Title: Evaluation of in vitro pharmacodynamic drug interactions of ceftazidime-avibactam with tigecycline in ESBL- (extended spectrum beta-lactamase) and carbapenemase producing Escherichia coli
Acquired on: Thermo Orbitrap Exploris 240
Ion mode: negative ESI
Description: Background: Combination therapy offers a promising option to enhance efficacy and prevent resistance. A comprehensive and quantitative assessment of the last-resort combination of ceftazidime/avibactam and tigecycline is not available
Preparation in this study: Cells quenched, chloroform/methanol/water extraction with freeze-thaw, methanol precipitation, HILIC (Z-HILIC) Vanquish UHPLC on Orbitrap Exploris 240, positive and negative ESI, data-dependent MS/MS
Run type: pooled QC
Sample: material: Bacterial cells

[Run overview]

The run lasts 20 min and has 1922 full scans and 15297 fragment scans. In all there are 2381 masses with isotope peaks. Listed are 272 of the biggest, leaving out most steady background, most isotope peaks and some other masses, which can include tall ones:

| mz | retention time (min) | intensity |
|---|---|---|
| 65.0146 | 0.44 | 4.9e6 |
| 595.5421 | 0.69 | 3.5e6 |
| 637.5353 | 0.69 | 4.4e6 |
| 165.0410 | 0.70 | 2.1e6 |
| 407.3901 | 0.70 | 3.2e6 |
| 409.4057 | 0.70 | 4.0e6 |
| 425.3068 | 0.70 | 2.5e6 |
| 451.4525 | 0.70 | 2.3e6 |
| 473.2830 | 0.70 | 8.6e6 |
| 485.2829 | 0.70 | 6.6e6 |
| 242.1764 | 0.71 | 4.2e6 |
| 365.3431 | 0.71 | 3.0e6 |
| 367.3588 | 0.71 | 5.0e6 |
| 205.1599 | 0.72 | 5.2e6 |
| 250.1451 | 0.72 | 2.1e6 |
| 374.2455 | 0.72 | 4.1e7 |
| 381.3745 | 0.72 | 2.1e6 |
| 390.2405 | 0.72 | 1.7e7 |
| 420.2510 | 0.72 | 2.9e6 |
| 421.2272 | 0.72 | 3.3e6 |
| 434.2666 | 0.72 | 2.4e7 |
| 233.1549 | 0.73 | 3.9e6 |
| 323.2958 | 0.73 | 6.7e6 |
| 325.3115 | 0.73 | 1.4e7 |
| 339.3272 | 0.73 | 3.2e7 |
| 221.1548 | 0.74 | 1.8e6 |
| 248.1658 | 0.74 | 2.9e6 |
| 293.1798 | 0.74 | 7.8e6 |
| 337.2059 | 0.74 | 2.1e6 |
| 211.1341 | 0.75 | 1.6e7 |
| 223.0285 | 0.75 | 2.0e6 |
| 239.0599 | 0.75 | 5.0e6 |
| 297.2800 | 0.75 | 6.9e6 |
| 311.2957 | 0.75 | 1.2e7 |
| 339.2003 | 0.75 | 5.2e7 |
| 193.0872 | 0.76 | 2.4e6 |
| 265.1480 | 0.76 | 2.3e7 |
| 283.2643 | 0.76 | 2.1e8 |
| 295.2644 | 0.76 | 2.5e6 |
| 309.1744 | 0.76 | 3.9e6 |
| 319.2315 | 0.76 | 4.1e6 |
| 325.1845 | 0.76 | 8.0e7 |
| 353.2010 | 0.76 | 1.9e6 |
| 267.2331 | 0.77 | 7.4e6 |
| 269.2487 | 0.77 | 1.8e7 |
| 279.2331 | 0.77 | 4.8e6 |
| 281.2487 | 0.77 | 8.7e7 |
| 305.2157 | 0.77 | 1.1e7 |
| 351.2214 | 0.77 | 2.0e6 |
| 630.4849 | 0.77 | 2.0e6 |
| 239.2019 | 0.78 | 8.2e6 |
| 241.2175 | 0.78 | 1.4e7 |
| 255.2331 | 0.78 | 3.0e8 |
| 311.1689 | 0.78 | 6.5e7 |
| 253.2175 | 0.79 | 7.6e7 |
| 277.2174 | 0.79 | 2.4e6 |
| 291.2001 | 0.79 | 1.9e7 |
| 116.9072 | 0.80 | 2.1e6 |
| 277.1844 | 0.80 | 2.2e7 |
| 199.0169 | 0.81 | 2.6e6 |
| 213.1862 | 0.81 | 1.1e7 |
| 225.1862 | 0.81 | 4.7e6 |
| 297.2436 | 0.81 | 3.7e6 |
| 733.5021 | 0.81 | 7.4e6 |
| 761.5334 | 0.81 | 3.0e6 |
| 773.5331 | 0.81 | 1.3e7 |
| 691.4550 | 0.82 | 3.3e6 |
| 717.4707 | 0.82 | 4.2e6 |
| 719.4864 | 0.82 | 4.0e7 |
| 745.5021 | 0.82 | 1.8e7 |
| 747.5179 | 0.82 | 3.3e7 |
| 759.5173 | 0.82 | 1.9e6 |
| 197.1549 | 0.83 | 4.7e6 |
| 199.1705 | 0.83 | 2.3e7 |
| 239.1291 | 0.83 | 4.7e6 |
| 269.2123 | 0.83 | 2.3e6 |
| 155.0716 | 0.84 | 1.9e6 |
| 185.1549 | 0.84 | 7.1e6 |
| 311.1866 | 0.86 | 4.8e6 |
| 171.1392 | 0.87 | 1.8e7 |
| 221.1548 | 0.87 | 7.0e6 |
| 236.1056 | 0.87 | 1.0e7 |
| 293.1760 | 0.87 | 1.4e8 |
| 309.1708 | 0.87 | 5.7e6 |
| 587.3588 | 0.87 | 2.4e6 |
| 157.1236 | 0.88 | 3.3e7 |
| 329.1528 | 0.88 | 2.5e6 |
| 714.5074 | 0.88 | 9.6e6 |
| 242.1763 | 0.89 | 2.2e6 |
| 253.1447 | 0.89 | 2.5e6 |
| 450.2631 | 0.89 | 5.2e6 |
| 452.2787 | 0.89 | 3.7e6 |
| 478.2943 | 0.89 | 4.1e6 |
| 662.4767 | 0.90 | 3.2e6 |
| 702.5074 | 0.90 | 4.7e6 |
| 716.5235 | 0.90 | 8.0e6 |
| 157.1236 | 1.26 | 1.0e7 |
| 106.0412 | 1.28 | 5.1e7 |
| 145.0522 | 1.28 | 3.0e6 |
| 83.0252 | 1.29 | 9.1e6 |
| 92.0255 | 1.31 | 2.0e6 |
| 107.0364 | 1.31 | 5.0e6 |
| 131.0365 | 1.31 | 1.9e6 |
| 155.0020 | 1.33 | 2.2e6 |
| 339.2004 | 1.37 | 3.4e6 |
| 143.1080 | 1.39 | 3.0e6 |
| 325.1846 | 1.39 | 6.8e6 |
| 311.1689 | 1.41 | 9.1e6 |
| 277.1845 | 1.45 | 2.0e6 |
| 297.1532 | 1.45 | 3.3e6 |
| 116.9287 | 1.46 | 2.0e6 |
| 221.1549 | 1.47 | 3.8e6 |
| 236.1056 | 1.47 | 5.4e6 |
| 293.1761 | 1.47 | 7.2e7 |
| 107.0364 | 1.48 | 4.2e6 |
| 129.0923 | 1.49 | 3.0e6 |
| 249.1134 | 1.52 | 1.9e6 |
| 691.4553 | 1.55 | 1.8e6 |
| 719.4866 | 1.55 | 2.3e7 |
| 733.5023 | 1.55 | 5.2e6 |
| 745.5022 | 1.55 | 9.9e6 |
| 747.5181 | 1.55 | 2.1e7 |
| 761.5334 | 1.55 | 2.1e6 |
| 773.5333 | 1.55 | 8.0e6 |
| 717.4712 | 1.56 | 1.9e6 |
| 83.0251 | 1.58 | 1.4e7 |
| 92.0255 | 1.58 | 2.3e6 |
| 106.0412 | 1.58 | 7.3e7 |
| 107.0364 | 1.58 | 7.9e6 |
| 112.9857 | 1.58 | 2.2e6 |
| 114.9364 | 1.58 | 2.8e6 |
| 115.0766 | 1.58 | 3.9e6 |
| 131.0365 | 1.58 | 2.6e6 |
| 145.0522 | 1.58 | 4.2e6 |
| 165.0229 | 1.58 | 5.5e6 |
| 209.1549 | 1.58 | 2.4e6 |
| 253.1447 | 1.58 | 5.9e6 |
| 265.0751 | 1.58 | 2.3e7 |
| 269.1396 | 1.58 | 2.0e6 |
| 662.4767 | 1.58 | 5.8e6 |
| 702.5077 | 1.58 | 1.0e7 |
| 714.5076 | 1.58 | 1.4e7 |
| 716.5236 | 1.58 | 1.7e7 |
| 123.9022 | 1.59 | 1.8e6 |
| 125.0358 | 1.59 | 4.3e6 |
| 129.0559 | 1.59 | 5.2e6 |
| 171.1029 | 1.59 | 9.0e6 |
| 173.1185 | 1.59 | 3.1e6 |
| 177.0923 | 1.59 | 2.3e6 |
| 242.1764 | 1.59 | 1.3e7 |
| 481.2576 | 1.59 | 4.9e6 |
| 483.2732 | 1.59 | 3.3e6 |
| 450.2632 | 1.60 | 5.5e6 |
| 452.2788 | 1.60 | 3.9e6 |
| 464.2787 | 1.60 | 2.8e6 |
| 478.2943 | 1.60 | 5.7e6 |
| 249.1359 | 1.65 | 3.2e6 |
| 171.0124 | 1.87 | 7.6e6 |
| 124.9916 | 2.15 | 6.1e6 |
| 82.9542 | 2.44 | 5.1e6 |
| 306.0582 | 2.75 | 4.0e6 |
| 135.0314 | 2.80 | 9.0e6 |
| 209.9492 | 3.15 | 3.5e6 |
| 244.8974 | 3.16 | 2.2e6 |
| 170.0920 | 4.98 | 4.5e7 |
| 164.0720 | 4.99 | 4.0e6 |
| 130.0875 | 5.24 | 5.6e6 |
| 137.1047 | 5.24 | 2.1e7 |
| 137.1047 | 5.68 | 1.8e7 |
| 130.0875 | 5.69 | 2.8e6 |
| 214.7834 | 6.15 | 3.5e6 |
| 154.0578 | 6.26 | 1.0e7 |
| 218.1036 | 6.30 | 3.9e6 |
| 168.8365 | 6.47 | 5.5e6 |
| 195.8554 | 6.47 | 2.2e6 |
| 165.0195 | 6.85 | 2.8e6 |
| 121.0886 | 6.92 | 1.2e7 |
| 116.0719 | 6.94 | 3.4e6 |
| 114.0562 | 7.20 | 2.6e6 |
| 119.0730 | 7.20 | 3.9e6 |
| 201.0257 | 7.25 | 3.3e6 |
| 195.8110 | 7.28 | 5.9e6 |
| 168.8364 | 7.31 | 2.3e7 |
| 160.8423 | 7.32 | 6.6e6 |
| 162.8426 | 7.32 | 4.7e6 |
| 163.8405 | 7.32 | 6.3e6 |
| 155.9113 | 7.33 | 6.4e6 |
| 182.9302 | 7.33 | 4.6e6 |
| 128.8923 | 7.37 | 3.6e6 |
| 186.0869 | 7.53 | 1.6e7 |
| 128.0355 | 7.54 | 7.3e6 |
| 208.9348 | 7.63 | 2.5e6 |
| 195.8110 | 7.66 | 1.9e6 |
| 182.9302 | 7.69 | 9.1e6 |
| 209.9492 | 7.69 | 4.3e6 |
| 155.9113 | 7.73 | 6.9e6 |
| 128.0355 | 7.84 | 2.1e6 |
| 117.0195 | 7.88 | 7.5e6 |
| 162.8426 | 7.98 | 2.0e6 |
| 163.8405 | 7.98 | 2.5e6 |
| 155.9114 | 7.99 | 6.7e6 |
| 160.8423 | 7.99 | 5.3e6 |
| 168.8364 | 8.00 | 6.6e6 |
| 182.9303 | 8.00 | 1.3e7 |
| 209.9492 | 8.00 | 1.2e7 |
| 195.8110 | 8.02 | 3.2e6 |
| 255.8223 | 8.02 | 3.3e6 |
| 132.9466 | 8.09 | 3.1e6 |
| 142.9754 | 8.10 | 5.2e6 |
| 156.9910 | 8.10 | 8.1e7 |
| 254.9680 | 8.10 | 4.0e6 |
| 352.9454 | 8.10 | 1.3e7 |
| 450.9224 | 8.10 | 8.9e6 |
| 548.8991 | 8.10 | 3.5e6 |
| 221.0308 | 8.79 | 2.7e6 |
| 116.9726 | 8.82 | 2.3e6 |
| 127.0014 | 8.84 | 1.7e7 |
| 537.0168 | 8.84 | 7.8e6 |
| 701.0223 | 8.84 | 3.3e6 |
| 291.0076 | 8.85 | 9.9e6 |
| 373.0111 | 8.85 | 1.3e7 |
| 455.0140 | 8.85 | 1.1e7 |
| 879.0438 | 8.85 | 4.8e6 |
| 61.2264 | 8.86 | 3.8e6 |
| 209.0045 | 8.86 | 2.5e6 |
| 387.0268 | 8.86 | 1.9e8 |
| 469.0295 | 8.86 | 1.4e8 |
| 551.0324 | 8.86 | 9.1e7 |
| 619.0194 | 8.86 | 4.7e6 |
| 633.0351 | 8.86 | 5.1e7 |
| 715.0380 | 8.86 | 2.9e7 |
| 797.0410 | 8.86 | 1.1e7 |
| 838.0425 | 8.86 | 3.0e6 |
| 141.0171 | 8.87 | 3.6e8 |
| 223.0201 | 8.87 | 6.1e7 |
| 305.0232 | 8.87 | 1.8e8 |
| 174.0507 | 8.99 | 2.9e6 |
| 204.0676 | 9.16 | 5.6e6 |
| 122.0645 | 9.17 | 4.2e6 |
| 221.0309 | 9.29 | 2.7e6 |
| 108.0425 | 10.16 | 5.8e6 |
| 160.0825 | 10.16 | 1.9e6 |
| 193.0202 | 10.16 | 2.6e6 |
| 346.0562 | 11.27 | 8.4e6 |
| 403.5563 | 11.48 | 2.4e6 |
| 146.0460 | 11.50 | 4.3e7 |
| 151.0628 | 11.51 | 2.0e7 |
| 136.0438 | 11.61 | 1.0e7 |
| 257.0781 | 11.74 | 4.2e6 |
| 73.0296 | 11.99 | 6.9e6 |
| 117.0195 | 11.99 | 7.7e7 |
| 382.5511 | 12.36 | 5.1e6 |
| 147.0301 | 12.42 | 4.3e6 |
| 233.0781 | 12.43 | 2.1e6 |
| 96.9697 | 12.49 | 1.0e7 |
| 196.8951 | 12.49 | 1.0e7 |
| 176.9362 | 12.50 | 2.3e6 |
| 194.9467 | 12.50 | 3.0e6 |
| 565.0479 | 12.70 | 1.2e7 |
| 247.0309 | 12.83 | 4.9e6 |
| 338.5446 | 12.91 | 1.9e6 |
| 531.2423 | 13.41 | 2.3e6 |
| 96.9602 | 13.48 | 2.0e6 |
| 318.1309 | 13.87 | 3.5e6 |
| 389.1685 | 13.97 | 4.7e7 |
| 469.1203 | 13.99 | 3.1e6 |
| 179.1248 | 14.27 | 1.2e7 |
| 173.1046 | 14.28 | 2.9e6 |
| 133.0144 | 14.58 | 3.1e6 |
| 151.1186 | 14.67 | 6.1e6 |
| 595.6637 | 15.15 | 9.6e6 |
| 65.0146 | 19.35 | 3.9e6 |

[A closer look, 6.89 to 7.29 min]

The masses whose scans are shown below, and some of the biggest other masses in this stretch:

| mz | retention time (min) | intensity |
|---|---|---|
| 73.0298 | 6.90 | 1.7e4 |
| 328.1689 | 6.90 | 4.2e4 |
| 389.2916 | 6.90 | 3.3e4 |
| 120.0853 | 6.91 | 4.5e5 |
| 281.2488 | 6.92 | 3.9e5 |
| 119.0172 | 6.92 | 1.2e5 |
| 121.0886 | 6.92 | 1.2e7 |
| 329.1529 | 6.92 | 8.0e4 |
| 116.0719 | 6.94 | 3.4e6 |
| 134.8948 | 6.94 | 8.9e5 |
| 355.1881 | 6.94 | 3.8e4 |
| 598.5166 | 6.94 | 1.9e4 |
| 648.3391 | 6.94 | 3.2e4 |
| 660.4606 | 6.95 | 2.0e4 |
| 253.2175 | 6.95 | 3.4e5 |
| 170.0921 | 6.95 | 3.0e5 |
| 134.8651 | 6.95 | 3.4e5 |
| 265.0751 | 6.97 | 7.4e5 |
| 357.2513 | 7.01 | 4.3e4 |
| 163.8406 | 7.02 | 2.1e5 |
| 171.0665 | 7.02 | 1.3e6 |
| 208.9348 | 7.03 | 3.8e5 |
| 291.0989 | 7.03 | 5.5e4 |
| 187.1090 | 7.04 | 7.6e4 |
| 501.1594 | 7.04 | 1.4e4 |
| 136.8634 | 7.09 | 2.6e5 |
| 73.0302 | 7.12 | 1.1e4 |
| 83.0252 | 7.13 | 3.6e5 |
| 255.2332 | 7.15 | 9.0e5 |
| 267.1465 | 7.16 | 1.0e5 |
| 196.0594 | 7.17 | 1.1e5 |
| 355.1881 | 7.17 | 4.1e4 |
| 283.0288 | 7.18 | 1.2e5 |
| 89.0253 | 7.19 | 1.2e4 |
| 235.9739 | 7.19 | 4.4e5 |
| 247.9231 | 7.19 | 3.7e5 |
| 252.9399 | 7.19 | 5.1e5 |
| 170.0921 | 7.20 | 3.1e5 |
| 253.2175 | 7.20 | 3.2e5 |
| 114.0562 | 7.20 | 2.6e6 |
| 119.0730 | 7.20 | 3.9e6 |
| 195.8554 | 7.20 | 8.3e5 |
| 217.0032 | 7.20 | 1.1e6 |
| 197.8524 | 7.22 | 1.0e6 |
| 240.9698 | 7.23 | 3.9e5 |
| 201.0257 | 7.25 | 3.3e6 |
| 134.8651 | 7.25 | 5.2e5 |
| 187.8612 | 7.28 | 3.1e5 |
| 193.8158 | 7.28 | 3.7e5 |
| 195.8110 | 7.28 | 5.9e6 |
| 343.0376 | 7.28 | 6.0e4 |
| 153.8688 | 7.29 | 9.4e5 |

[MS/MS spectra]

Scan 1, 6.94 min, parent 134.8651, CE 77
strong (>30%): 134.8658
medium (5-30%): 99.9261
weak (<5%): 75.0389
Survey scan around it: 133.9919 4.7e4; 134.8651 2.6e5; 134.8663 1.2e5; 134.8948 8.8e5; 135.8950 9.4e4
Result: Likely inorganic or metal-containing ion. A better scan would help confirm this. The spectrum may be mixed.

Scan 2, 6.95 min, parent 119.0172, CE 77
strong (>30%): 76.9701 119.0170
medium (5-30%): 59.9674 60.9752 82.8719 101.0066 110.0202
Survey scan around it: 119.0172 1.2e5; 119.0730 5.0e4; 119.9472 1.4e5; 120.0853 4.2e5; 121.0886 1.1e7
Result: Tentative composition C4H7O2S-. Class: Sulfonyls. The spectrum may be mixed.
Peak assignments: 60.9752: CHOS- (C3H6O lost); 76.9701: CHO2S- (C3H6 lost); 101.0066: C4H5OS- (H2O lost); 119.0170: precursor

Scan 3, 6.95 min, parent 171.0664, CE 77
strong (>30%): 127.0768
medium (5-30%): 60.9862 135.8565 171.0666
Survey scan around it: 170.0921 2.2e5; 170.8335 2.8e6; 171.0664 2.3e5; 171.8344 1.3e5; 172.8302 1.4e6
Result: Ion C8H11O4-, likely [M-H]- of C8H12O4; structure open.
Structure candidates for C8H12O4 [M-H]-, most likely first: 1,4-Cyclohexanedicarboxylic acid, O=C(O)C1CCC(C(=O)O)CC1: 0.32; not listed: 0.68
Peak assignments: 127.0768: C7H11O2- (CO2 lost); 171.0666: precursor

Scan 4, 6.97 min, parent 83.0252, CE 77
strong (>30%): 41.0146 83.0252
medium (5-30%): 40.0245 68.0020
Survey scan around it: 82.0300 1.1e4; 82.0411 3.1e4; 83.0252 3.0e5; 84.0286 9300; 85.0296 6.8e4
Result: Ion C3H3N2O-, likely [M-H]- of C3H4N2O; structure open.
Structure candidates for C3H4N2O [M-H]-, most likely first: 1,3-Dihydroimidazol-2-one, O=c1[nH]cc[nH]1: 0.28; Cyanoacetamide, N#CCC(N)=O: 0.04; not listed: 0.68
Peak assignments: 68.0020: C2N2O-•; 83.0252: precursor

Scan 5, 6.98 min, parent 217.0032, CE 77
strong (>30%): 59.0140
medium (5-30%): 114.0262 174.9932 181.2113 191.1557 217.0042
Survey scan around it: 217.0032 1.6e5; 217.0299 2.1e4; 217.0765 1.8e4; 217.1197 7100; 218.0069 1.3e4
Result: Precursor loses C2H2O to 174.9932. Formula candidates: C4H11O6P2-, score 0.12.

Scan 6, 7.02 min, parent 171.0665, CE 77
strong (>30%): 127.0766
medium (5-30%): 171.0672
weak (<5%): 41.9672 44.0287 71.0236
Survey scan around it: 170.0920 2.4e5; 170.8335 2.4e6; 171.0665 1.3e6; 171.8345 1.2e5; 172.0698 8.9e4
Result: Ion C8H11O4-, likely [M-H]- of C8H12O4; structure open. The spectrum may be mixed.
Structure candidates for C8H12O4 [M-H]-, most likely first: 1,4-Cyclohexanedicarboxylic acid, O=C(O)C1CCC(C(=O)O)CC1: 0.33; not listed: 0.67
Peak assignments: 127.0766: C7H11O2- (CO2 lost); 171.0672: precursor

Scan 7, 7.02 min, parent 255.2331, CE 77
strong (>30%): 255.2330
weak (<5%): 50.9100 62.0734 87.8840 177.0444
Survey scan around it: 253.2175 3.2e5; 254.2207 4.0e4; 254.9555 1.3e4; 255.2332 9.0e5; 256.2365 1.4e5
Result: Ion formula C16H31O2-; adduct and structure open.

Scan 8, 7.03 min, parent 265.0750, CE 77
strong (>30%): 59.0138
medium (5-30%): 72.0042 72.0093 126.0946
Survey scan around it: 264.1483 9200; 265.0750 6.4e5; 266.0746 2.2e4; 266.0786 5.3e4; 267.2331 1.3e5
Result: Ion C10H17O6S-, likely [M-H]- of C10H18O6S; structure open. A better scan would help confirm this.
Peak assignments: 59.0138: C2H3O2-

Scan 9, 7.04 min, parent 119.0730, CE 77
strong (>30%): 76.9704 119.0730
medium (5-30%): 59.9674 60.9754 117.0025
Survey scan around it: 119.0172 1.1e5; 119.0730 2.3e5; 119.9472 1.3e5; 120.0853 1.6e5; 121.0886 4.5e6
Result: Likely inorganic or metal-containing ion.

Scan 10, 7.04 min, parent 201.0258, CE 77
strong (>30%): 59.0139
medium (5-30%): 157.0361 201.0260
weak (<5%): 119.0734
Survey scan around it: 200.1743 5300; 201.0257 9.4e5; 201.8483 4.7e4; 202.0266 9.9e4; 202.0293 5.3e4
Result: Formula candidates: C5H13O4S2-, score 0.16.

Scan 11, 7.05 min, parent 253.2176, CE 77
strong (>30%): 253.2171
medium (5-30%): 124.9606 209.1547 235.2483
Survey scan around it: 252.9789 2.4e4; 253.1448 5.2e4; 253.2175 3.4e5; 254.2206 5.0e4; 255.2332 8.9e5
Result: Ion C16H29O2-, likely [M-H]- of C16H30O2; structure open.

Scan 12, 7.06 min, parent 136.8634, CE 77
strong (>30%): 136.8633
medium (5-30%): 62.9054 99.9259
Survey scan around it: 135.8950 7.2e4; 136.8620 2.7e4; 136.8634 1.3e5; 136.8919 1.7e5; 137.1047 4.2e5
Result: Likely inorganic or metal-containing ion. A better scan would help confirm this. The spectrum may be mixed.

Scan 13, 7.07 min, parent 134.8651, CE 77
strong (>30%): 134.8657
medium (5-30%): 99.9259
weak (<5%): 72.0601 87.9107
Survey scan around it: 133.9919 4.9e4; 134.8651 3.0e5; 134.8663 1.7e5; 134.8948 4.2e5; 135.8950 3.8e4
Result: Likely inorganic or metal-containing ion. A better scan would help confirm this. The spectrum may be mixed.

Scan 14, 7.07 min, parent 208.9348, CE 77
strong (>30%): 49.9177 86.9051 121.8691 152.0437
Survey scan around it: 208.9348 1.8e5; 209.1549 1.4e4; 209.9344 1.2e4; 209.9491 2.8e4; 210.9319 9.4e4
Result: Likely inorganic or metal-containing ion.

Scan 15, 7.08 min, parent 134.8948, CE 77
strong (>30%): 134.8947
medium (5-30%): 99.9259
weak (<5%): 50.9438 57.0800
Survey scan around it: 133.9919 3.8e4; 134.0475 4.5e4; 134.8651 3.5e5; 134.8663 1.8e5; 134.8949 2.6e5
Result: Likely inorganic or metal-containing ion. A better scan would help confirm this. The spectrum may be mixed.

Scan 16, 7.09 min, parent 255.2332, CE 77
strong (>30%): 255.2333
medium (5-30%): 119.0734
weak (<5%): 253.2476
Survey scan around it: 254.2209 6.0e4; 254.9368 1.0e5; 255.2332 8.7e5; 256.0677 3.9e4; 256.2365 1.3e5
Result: Ion formula C16H31O2-; adduct and structure open. A better scan would help confirm this.

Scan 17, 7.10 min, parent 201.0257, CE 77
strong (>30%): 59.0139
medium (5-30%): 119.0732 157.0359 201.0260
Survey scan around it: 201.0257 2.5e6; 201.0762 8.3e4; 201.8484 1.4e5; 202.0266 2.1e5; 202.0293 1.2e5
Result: Formula candidates: C5H13O4S2-, score 0.12.

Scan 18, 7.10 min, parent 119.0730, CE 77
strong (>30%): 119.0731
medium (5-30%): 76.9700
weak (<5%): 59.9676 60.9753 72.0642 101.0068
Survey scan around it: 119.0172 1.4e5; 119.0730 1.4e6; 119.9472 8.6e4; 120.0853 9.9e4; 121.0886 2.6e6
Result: Likely inorganic or metal-containing ion. A better scan would help confirm this.

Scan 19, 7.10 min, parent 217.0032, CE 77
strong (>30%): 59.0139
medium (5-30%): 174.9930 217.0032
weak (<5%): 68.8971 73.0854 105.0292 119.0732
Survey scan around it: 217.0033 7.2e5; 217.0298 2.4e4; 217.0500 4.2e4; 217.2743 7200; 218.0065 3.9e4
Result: Precursor loses C2H2O to 174.9930. Formula candidates: C4H11O6P2-, score 0.24; C5H5N4O4S-, score 0.08.

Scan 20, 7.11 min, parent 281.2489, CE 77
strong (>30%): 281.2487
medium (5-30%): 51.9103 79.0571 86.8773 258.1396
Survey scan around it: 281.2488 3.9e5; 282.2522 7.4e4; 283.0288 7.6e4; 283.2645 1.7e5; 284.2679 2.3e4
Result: Ion formula C18H33O2-; adduct and structure open.

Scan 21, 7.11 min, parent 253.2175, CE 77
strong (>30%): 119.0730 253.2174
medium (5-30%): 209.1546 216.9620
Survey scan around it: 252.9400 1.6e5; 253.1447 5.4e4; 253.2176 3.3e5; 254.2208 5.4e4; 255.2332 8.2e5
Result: Tentative composition C16H29O2-.

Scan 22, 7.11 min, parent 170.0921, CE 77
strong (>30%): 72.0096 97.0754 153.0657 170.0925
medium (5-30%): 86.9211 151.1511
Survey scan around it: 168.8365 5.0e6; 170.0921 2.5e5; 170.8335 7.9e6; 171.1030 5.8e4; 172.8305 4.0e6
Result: Precursor loses NH3 to 153.0657.

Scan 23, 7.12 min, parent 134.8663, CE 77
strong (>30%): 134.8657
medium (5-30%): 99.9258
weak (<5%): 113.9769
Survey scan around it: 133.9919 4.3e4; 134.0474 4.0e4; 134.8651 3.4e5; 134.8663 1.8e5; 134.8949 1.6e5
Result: Likely inorganic or metal-containing ion. A better scan would help confirm this. The spectrum may be mixed.

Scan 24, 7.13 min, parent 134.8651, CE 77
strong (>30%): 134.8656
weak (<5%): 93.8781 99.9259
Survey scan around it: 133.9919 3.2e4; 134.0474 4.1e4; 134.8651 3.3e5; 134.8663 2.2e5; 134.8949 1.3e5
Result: Likely inorganic or metal-containing ion. A better scan would help confirm this. The spectrum may be mixed.

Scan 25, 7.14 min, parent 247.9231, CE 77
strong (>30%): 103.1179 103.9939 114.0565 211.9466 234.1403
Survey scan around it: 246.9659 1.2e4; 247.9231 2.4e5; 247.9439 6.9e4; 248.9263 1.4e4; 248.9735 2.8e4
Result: Likely inorganic or metal-containing ion. A better scan would help confirm this.

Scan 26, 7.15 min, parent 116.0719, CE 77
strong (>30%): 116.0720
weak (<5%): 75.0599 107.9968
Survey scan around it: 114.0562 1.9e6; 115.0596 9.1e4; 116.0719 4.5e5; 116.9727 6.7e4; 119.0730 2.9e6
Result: Ion formula C5H10NO2-; adduct and structure open. A better scan would help confirm this.

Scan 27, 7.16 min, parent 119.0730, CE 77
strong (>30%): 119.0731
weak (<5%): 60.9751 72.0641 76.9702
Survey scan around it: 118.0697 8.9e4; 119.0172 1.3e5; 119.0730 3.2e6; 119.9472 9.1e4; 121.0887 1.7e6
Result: Likely inorganic or metal-containing ion. A better scan would help confirm this.

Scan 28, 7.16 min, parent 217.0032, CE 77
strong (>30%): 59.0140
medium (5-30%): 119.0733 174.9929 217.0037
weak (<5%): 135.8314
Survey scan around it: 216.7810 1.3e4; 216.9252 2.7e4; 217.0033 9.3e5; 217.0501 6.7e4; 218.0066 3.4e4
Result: Precursor loses C2H2O to 174.9929. Formula candidates: C4H11O6P2-, score 0.28.

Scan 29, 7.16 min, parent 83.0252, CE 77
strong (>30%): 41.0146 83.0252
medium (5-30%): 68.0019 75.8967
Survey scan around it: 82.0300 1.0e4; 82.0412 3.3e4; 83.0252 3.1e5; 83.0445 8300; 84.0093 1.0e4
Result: Ion C3H3N2O-, likely [M-H]- of C3H4N2O; structure open.
Structure candidates for C3H4N2O [M-H]-, most likely first: 1,3-Dihydroimidazol-2-one, O=c1[nH]cc[nH]1: 0.28; Cyanoacetamide, N#CCC(N)=O: 0.04; not listed: 0.68
Peak assignments: 68.0019: C2N2O-•; 83.0252: precursor

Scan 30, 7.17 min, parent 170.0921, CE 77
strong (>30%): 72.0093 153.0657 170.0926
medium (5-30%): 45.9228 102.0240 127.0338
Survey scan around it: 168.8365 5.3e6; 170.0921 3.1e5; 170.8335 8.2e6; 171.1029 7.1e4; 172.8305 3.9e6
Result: Precursor loses NH3 to 153.0657.

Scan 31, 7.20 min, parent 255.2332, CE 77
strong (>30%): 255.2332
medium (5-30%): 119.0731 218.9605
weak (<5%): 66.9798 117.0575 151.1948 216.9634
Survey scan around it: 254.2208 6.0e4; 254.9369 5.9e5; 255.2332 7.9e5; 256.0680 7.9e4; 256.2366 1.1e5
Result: Tentative composition C16H31O2-.

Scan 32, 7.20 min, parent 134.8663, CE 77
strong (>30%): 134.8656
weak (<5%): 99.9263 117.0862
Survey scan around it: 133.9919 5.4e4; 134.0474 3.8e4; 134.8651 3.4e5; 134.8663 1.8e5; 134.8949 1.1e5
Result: Likely inorganic or metal-containing ion. A better scan would help confirm this.

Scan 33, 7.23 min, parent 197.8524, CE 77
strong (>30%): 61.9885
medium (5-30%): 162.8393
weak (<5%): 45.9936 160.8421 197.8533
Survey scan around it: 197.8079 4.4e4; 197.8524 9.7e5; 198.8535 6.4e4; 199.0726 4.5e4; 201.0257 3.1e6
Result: Likely inorganic or metal-containing ion.

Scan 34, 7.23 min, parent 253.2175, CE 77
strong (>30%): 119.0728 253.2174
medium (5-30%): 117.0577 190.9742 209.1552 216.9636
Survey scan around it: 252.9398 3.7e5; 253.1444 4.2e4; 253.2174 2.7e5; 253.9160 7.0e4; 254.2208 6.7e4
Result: Tentative composition C16H29O2-. The spectrum may be mixed.

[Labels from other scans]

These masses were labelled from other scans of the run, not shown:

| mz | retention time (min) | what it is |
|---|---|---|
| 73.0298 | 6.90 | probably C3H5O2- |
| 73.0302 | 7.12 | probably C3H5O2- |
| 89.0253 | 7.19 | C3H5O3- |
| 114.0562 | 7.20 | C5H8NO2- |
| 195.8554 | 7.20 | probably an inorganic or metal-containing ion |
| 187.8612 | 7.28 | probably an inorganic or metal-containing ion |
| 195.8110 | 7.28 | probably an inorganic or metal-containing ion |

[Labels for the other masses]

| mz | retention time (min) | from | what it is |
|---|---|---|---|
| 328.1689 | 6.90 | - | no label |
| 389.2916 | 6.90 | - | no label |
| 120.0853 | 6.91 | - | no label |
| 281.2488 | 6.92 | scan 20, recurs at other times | probably C18H33O2- (perhaps background, or a peak's tail) |
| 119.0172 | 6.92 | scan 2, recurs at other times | tentatively C4H7O2S- (the spectrum may be mixed) (perhaps background, or a peak's tail) |
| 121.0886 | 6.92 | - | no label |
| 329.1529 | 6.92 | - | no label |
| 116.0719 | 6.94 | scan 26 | probably C5H10NO2- |
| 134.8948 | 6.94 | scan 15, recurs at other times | probably an inorganic or metal-containing ion (perhaps background, or a peak's tail) |
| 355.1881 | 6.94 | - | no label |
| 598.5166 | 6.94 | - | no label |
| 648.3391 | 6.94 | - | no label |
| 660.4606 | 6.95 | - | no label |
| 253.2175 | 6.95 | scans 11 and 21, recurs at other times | probably C16H30O2 [M-H]- (perhaps background, or a peak's tail) |
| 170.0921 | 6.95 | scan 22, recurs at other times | no label (perhaps background, or a peak's tail) |
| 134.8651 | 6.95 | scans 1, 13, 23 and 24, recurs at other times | probably an inorganic or metal-containing ion (perhaps background, or a peak's tail) |
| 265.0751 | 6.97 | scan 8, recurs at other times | probably C10H18O6S [M-H]- (perhaps background, or a peak's tail) |
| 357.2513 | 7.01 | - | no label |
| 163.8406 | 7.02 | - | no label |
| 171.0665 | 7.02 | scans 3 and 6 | probably C8H12O4 [M-H]- |
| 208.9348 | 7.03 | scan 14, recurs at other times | probably an inorganic or metal-containing ion (perhaps background, or a peak's tail) |
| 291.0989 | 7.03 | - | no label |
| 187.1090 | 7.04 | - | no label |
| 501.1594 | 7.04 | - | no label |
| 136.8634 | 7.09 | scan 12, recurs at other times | probably an inorganic or metal-containing ion (perhaps background, or a peak's tail) |
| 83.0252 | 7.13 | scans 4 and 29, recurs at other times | probably C3H4N2O [M-H]- (perhaps background, or a peak's tail) |
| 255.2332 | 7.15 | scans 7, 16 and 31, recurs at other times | probably C16H31O2- (perhaps background, or a peak's tail) |
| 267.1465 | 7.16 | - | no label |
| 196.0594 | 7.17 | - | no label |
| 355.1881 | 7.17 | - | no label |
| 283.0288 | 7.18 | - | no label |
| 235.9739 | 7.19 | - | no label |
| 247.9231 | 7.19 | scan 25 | probably an inorganic or metal-containing ion |
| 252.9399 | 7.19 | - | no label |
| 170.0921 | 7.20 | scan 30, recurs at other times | no label (perhaps background, or a peak's tail) |
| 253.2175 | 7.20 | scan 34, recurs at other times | tentatively C16H29O2- (the spectrum may be mixed) (perhaps background, or a peak's tail) |
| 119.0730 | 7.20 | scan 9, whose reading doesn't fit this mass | no label |
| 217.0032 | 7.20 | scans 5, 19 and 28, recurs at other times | no label (perhaps background, or a peak's tail) |
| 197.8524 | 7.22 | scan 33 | probably an inorganic or metal-containing ion |
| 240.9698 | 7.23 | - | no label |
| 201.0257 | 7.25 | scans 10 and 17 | no label |
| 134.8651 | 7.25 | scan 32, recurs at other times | probably an inorganic or metal-containing ion (perhaps background, or a peak's tail) |
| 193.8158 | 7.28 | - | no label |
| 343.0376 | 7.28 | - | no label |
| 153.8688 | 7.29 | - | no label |